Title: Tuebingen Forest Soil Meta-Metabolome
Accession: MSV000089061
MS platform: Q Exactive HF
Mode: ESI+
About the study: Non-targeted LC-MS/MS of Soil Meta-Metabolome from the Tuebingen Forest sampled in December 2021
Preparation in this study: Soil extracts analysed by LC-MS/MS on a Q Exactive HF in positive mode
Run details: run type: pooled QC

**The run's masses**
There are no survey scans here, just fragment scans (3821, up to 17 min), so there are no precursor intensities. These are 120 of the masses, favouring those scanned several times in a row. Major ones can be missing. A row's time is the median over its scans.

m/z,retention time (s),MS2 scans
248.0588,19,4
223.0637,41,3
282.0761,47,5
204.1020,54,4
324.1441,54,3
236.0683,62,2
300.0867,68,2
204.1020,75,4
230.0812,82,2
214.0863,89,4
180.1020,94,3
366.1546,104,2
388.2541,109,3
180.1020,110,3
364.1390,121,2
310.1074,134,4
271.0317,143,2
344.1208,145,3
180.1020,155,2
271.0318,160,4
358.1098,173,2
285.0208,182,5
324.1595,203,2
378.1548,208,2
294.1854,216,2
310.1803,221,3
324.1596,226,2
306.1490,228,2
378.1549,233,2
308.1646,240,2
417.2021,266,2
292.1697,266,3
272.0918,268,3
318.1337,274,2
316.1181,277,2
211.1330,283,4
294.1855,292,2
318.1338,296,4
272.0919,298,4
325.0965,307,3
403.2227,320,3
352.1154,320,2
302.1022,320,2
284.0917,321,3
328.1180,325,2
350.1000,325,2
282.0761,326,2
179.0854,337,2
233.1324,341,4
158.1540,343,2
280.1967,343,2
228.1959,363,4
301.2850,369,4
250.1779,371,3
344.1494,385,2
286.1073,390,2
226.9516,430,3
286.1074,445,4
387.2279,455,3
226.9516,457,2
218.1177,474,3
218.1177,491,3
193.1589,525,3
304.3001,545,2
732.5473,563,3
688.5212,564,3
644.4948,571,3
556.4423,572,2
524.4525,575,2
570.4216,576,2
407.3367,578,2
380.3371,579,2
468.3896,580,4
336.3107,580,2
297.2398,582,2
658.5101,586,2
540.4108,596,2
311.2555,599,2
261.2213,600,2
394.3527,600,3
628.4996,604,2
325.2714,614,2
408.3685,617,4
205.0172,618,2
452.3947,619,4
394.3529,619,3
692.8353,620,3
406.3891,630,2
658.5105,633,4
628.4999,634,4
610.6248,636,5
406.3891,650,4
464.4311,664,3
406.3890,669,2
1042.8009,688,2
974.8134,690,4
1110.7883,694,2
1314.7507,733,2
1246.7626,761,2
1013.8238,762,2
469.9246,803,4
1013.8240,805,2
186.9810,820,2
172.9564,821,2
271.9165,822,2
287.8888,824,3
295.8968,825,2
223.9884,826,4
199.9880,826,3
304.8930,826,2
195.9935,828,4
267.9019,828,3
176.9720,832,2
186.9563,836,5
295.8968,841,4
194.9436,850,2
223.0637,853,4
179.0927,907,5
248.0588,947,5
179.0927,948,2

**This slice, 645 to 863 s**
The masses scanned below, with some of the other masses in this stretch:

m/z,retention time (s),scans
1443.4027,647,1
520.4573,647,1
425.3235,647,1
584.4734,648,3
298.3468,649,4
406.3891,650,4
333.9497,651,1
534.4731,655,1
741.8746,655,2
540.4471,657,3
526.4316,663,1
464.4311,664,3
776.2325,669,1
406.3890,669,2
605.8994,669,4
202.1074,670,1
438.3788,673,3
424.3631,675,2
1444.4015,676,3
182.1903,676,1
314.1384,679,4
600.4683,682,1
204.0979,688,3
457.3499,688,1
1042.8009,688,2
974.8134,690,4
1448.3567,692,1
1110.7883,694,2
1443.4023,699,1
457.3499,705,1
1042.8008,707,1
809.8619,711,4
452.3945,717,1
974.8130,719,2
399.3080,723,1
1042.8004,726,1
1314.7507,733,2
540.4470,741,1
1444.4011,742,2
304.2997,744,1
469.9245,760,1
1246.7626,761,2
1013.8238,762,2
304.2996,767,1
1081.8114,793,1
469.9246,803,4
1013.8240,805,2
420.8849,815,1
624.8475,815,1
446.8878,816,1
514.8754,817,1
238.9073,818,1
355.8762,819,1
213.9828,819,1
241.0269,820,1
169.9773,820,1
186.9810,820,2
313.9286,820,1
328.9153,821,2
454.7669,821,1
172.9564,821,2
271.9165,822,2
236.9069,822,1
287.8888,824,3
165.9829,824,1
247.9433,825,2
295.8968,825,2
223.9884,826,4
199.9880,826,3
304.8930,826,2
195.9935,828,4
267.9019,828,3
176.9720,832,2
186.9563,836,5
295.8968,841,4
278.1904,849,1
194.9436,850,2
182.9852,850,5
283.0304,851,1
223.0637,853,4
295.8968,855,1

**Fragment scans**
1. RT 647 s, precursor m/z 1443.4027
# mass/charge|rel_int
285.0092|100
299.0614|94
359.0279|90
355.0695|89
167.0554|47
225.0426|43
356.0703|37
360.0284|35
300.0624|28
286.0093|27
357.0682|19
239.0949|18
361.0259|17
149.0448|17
Likely siloxane background ion. Estimated probability 0.95.

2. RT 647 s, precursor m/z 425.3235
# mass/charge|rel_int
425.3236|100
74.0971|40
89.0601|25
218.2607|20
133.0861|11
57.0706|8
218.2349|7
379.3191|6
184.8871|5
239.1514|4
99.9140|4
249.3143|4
Tentative composition C23H46NaO5+. This ion alone may not settle the call.

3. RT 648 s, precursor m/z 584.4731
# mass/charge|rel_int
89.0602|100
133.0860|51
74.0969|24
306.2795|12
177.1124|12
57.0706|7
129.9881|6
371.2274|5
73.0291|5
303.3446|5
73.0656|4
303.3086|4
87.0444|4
Ion formula C30H66NO9+; adduct and structure open. Estimated probability 0.97. Likely class: Organooxygen compounds.
Peaks: 57.0706 C4H9+; 73.0291 C3H5O2+; 73.0656 C4H9O+; 87.0444 C4H7O2+; 89.0602 C4H9O2+; 133.0860 C6H13O3+; 177.1124 C8H17O4+; 306.2795 C20H36NO+; 371.2274 C16H35O9+

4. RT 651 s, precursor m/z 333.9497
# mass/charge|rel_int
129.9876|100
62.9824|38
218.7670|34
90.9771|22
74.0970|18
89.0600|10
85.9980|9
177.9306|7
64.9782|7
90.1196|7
Likely inorganic or metal-containing ion. Estimated probability 0.80.

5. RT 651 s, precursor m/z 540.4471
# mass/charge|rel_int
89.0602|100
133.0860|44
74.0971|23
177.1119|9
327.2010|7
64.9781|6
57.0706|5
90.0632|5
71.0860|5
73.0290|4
Ion formula C28H62NO8+; adduct and structure open. Estimated probability 0.94.
Peaks: 57.0706 C4H9+; 71.0860 C5H11+; 73.0290 C3H5O2+; 327.2010 C14H31O8+

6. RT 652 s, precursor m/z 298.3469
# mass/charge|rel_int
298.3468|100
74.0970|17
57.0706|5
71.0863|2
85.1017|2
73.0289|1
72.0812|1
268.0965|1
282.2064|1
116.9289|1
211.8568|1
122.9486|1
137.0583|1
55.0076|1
Ion formula C20H44N+; adduct and structure open. Estimated probability 1.00.
Peaks: 57.0706 C4H9+; 71.0863 C5H11+; 72.0812 C4H10N+; 74.0970 C4H12N+; 85.1017 C6H13+; 298.3468 precursor

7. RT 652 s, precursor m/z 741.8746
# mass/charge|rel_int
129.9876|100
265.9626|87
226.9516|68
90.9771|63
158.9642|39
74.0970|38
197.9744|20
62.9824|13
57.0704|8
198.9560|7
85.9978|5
By mass alone: 74.0970 C4H12N+, 57.0704 C4H9+.

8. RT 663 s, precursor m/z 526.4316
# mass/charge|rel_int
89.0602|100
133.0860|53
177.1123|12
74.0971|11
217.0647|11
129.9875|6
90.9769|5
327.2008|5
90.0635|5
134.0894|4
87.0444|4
Ion C27H60NO8+, likely [M+NH4]+ of C27H56O8; structure open. Estimated probability 0.95. Likely class: Organooxygen compounds.
Peaks: 87.0444 C4H7O2+
Candidates for C27H56O8 [M+NH4]+, with the chance of each: CCCCCCCCCCCCCOCCOCCOCCOCCOCCOCCOCCO 0.19; CCCCCCCCCCCC(C)OCCOCCOCCOCCOCCOCCOCCO (in silico) 0.10; other 0.71

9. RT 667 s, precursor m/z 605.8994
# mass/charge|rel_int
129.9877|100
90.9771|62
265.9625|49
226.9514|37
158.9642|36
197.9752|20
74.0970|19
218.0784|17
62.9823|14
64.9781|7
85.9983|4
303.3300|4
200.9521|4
Likely inorganic or metal-containing ion. Estimated probability 0.80.

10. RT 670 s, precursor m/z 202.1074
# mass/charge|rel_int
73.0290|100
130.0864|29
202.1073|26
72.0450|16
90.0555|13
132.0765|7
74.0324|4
Ion formula C9H16NO4+; adduct and structure open. Estimated probability 0.99.
Peaks: 72.0450 C3H6NO+; 73.0290 C3H5O2+; 90.0555 C3H8NO2+; 130.0864 C6H12NO2+ (loss of C3H4O2); 202.1073 precursor

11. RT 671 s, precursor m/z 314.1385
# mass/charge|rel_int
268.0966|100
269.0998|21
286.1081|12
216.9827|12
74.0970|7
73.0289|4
Tentatively Coumarin 314, CCOC(=O)c1cc2cc3c4c(c2oc1=O)CCCN4CCC3 (C18H19NO4, [M+H]+). Estimated probability 0.58.
Peaks: 73.0289 C3H5O2+; 74.0970 C4H12N+; 268.0966 C16H14NO3+ (loss of C2H6O); 286.1081 C16H16NO4+ (loss of C2H4)
Candidates for C18H19NO4 [M+H]+, with the chance of each: Coumarin 314, CCOC(=O)c1cc2cc3c4c(c2oc1=O)CCCN4CCC3 0.58; other 0.42

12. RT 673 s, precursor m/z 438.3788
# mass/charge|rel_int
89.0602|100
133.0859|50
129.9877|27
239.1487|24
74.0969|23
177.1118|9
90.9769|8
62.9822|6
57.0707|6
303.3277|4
Ion formula C23H52NO6+; adduct and structure open. Estimated probability 0.97.
Peaks: 57.0707 C4H9+; 239.1487 C10H23O6+

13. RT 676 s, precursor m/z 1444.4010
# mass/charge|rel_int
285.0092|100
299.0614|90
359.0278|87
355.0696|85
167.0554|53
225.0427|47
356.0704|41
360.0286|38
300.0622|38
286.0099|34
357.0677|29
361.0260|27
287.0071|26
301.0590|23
Likely siloxane background ion. Estimated probability 0.95.

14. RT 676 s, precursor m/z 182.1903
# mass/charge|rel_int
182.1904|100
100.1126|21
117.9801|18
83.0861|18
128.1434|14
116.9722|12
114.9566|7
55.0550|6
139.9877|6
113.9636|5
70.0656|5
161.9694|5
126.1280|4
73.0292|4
Ion formula C12H24N+; adduct and structure open. Estimated probability 1.00.
Peaks: 55.0550 C4H7+; 70.0656 C4H8N+; 83.0861 C6H11+ (loss of C6H13N); 100.1126 C6H14N+ (loss of C6H10); 126.1280 C8H16N+ (loss of C4H8); 128.1434 C8H18N+ (loss of C4H6); 182.1904 precursor

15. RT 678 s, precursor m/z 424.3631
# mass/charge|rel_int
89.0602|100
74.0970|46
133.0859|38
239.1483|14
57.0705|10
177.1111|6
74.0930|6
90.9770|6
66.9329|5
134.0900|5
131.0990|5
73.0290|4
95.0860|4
Ion formula C22H50NO6+; adduct and structure open. Estimated probability 0.98.
Peaks: 57.0705 C4H9+; 73.0290 C3H5O2+; 95.0860 C7H11+

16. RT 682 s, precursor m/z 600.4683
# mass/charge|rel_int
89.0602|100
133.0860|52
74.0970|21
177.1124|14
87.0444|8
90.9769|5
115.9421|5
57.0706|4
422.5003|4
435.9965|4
Ion formula C30H66NO10+; adduct and structure open. Estimated probability 0.99. Likely class: Organooxygen compounds.
Peaks: 57.0706 C4H9+; 87.0444 C4H7O2+; 89.0602 C4H9O2+; 133.0860 C6H13O3+; 177.1124 C8H17O4+

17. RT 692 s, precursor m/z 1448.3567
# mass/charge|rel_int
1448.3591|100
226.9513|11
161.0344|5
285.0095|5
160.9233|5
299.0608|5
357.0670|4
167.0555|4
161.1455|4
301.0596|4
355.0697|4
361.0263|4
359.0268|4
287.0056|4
By mass alone: 161.0344 C8H5N2O2+.

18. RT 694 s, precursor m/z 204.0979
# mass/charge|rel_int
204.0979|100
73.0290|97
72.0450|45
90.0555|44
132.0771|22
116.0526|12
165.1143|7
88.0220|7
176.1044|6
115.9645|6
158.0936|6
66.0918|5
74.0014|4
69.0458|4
Tentative composition C7H14N3O4+. Estimated probability 0.82.
Peaks: 69.0458 C3H5N2+; 72.0450 C3H6NO+; 73.0290 C3H5O2+; 90.0555 C3H8NO2+; 132.0771 C4H10N3O2+ (loss of C3H4O2); 158.0936 C6H12N3O2+ (loss of CH2O2); 204.0979 precursor

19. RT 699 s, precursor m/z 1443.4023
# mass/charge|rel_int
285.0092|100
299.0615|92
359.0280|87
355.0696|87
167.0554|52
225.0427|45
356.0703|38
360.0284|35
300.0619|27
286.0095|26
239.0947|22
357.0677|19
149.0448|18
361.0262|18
Likely siloxane background ion. Estimated probability 0.95.

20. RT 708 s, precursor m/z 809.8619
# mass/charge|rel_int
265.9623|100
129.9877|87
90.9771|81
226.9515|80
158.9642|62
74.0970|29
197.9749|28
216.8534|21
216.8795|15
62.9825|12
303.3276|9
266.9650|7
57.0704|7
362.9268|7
By mass alone: 74.0970 C4H12N+, 57.0704 C4H9+.

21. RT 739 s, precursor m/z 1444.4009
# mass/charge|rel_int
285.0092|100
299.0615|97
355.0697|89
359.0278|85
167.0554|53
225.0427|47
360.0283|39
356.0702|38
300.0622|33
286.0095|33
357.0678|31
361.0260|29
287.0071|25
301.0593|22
Likely siloxane background ion. Estimated probability 0.95.

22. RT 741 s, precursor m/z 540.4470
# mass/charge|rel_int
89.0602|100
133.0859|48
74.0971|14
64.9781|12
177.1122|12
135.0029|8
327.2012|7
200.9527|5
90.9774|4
[M+NH4]+ of C28H58O8; a weak lead is CCCCCCCCCCCCCCOCCOCCOCCOCCOCCOCCOCCO or something close to it. Estimated probability 0.52. Likely class: Organooxygen compounds.
Peaks: 327.2012 C14H31O8+
Candidates for C28H58O8 [M+NH4]+, with the chance of each: CCCCCCCCCCCCCCOCCOCCOCCOCCOCCOCCOCCO 0.37; other 0.63

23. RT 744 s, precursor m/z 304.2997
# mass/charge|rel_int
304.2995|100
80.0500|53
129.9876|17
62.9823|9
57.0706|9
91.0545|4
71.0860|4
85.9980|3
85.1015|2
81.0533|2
Cetylpyridinium, CCCCCCCCCCCCCCCC[n+]1ccccc1 or a close isomer (C21H38N, [M]+). Estimated probability 0.93. Likely class: Pyridines and derivatives.
Peaks: 57.0706 C4H9+; 71.0860 C5H11+; 80.0500 C5H6N+; 85.1015 C6H13+; 91.0545 C7H7+; 304.2995 precursor

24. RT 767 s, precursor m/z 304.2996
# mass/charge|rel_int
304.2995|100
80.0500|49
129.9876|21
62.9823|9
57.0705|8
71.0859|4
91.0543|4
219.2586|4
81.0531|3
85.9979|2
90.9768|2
Cetylpyridinium, CCCCCCCCCCCCCCCC[n+]1ccccc1 or a close isomer (C21H38N, [M]+). Estimated probability 0.92.
Peaks: 57.0705 C4H9+; 71.0859 C5H11+; 80.0500 C5H6N+; 91.0543 C7H7+; 304.2995 precursor

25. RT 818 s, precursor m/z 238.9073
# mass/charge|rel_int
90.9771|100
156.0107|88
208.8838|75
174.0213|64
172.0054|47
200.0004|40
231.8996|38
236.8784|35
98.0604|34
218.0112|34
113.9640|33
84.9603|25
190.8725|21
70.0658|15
Likely inorganic or metal-containing ion. Estimated probability 0.80.

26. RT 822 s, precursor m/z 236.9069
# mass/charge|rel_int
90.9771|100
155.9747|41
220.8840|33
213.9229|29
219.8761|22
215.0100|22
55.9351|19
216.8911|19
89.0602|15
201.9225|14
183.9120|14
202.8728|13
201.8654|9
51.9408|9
Likely inorganic or metal-containing ion. Estimated probability 0.80.

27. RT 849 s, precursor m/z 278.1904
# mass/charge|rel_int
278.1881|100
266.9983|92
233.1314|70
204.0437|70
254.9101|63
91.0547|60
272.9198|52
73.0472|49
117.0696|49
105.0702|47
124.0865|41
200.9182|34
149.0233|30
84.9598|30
By mass alone: 117.0696 C9H9+, 105.0702 C8H9+, 91.0547 C7H7+.

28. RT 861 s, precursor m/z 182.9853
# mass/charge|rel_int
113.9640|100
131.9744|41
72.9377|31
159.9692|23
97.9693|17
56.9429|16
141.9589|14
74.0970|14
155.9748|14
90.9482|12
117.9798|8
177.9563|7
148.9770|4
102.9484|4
Likely inorganic or metal-containing ion. Estimated probability 0.80.

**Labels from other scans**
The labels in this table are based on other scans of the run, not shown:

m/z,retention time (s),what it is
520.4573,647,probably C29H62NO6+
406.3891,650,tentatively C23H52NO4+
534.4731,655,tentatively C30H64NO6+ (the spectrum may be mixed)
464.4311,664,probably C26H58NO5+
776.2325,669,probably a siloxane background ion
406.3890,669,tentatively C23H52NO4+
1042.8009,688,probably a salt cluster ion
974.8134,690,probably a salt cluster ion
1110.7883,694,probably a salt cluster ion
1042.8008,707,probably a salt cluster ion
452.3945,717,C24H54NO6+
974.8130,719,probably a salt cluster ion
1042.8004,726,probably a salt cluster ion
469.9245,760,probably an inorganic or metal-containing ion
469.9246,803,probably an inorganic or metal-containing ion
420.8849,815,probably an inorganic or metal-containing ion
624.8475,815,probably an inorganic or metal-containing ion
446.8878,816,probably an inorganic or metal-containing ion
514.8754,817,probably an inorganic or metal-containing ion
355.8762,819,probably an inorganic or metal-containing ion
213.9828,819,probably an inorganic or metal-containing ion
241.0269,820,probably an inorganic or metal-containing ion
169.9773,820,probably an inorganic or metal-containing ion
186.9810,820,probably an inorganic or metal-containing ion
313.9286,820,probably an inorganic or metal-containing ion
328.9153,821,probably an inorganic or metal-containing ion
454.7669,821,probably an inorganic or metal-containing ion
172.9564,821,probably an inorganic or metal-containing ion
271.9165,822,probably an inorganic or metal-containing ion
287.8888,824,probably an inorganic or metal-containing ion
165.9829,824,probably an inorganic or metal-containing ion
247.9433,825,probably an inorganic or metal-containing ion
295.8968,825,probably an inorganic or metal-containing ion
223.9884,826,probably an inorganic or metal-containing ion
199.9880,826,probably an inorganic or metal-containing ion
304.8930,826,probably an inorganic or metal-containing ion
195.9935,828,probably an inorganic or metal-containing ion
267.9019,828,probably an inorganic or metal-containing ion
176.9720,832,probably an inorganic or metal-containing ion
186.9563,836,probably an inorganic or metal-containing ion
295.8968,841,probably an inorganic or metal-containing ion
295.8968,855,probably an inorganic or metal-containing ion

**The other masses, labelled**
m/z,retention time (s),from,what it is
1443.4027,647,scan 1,probably a siloxane background ion
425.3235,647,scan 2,tentatively C23H46NaO5+
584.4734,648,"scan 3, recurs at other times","C30H66NO9+ (perhaps background, or a peak's tail)"
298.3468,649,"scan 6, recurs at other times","C20H44N+ (perhaps background, or a peak's tail)"
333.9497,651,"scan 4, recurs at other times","probably an inorganic or metal-containing ion (perhaps background, or a peak's tail)"
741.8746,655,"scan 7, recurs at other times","unknown (perhaps background, or a peak's tail)"
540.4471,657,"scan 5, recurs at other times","C28H62NO8+ (perhaps background, or a peak's tail)"
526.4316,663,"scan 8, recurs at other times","probably C27H56O8 [M+NH4]+ (perhaps background, or a peak's tail)"
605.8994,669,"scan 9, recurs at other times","probably an inorganic or metal-containing ion (perhaps background, or a peak's tail)"
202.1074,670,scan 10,C9H16NO4+
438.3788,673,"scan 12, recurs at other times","C23H52NO6+ (perhaps background, or a peak's tail)"
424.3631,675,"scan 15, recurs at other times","C22H50NO6+ (perhaps background, or a peak's tail)"
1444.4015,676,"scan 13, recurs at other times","probably a siloxane background ion (perhaps background, or a peak's tail)"
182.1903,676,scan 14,C12H24N+
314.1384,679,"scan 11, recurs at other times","tentatively Coumarin 314, C18H19NO4 [M+H]+, usually a lab contaminant (perhaps background, or a peak's tail)"
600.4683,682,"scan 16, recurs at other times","C30H66NO10+ (perhaps background, or a peak's tail)"
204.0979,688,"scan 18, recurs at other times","tentatively C7H14N3O4+ (perhaps background, or a peak's tail)"
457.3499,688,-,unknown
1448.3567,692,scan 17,unknown
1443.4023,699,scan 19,probably a siloxane background ion
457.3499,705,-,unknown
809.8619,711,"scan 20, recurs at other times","unknown (perhaps background, or a peak's tail)"
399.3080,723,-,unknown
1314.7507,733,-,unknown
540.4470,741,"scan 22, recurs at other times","tentatively CCCCCCCCCCCCCCOCCOCCOCCOCCOCCOCCOCCO or an isomer, C28H58O8 [M+NH4]+, usually a lab contaminant (perhaps background, or a peak's tail)"
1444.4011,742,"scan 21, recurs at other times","probably a siloxane background ion (perhaps background, or a peak's tail)"
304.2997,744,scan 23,"Cetylpyridinium or an isomer, C21H38N [M]+, usually a lab contaminant"
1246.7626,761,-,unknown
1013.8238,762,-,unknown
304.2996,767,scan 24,"Cetylpyridinium or an isomer, C21H38N [M]+, usually a lab contaminant"
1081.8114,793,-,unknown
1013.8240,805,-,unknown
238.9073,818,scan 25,probably an inorganic or metal-containing ion
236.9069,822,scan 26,probably an inorganic or metal-containing ion
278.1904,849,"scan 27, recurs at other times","unknown (perhaps background, or a peak's tail)"
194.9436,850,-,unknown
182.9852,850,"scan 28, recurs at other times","probably an inorganic or metal-containing ion (perhaps background, or a peak's tail)"
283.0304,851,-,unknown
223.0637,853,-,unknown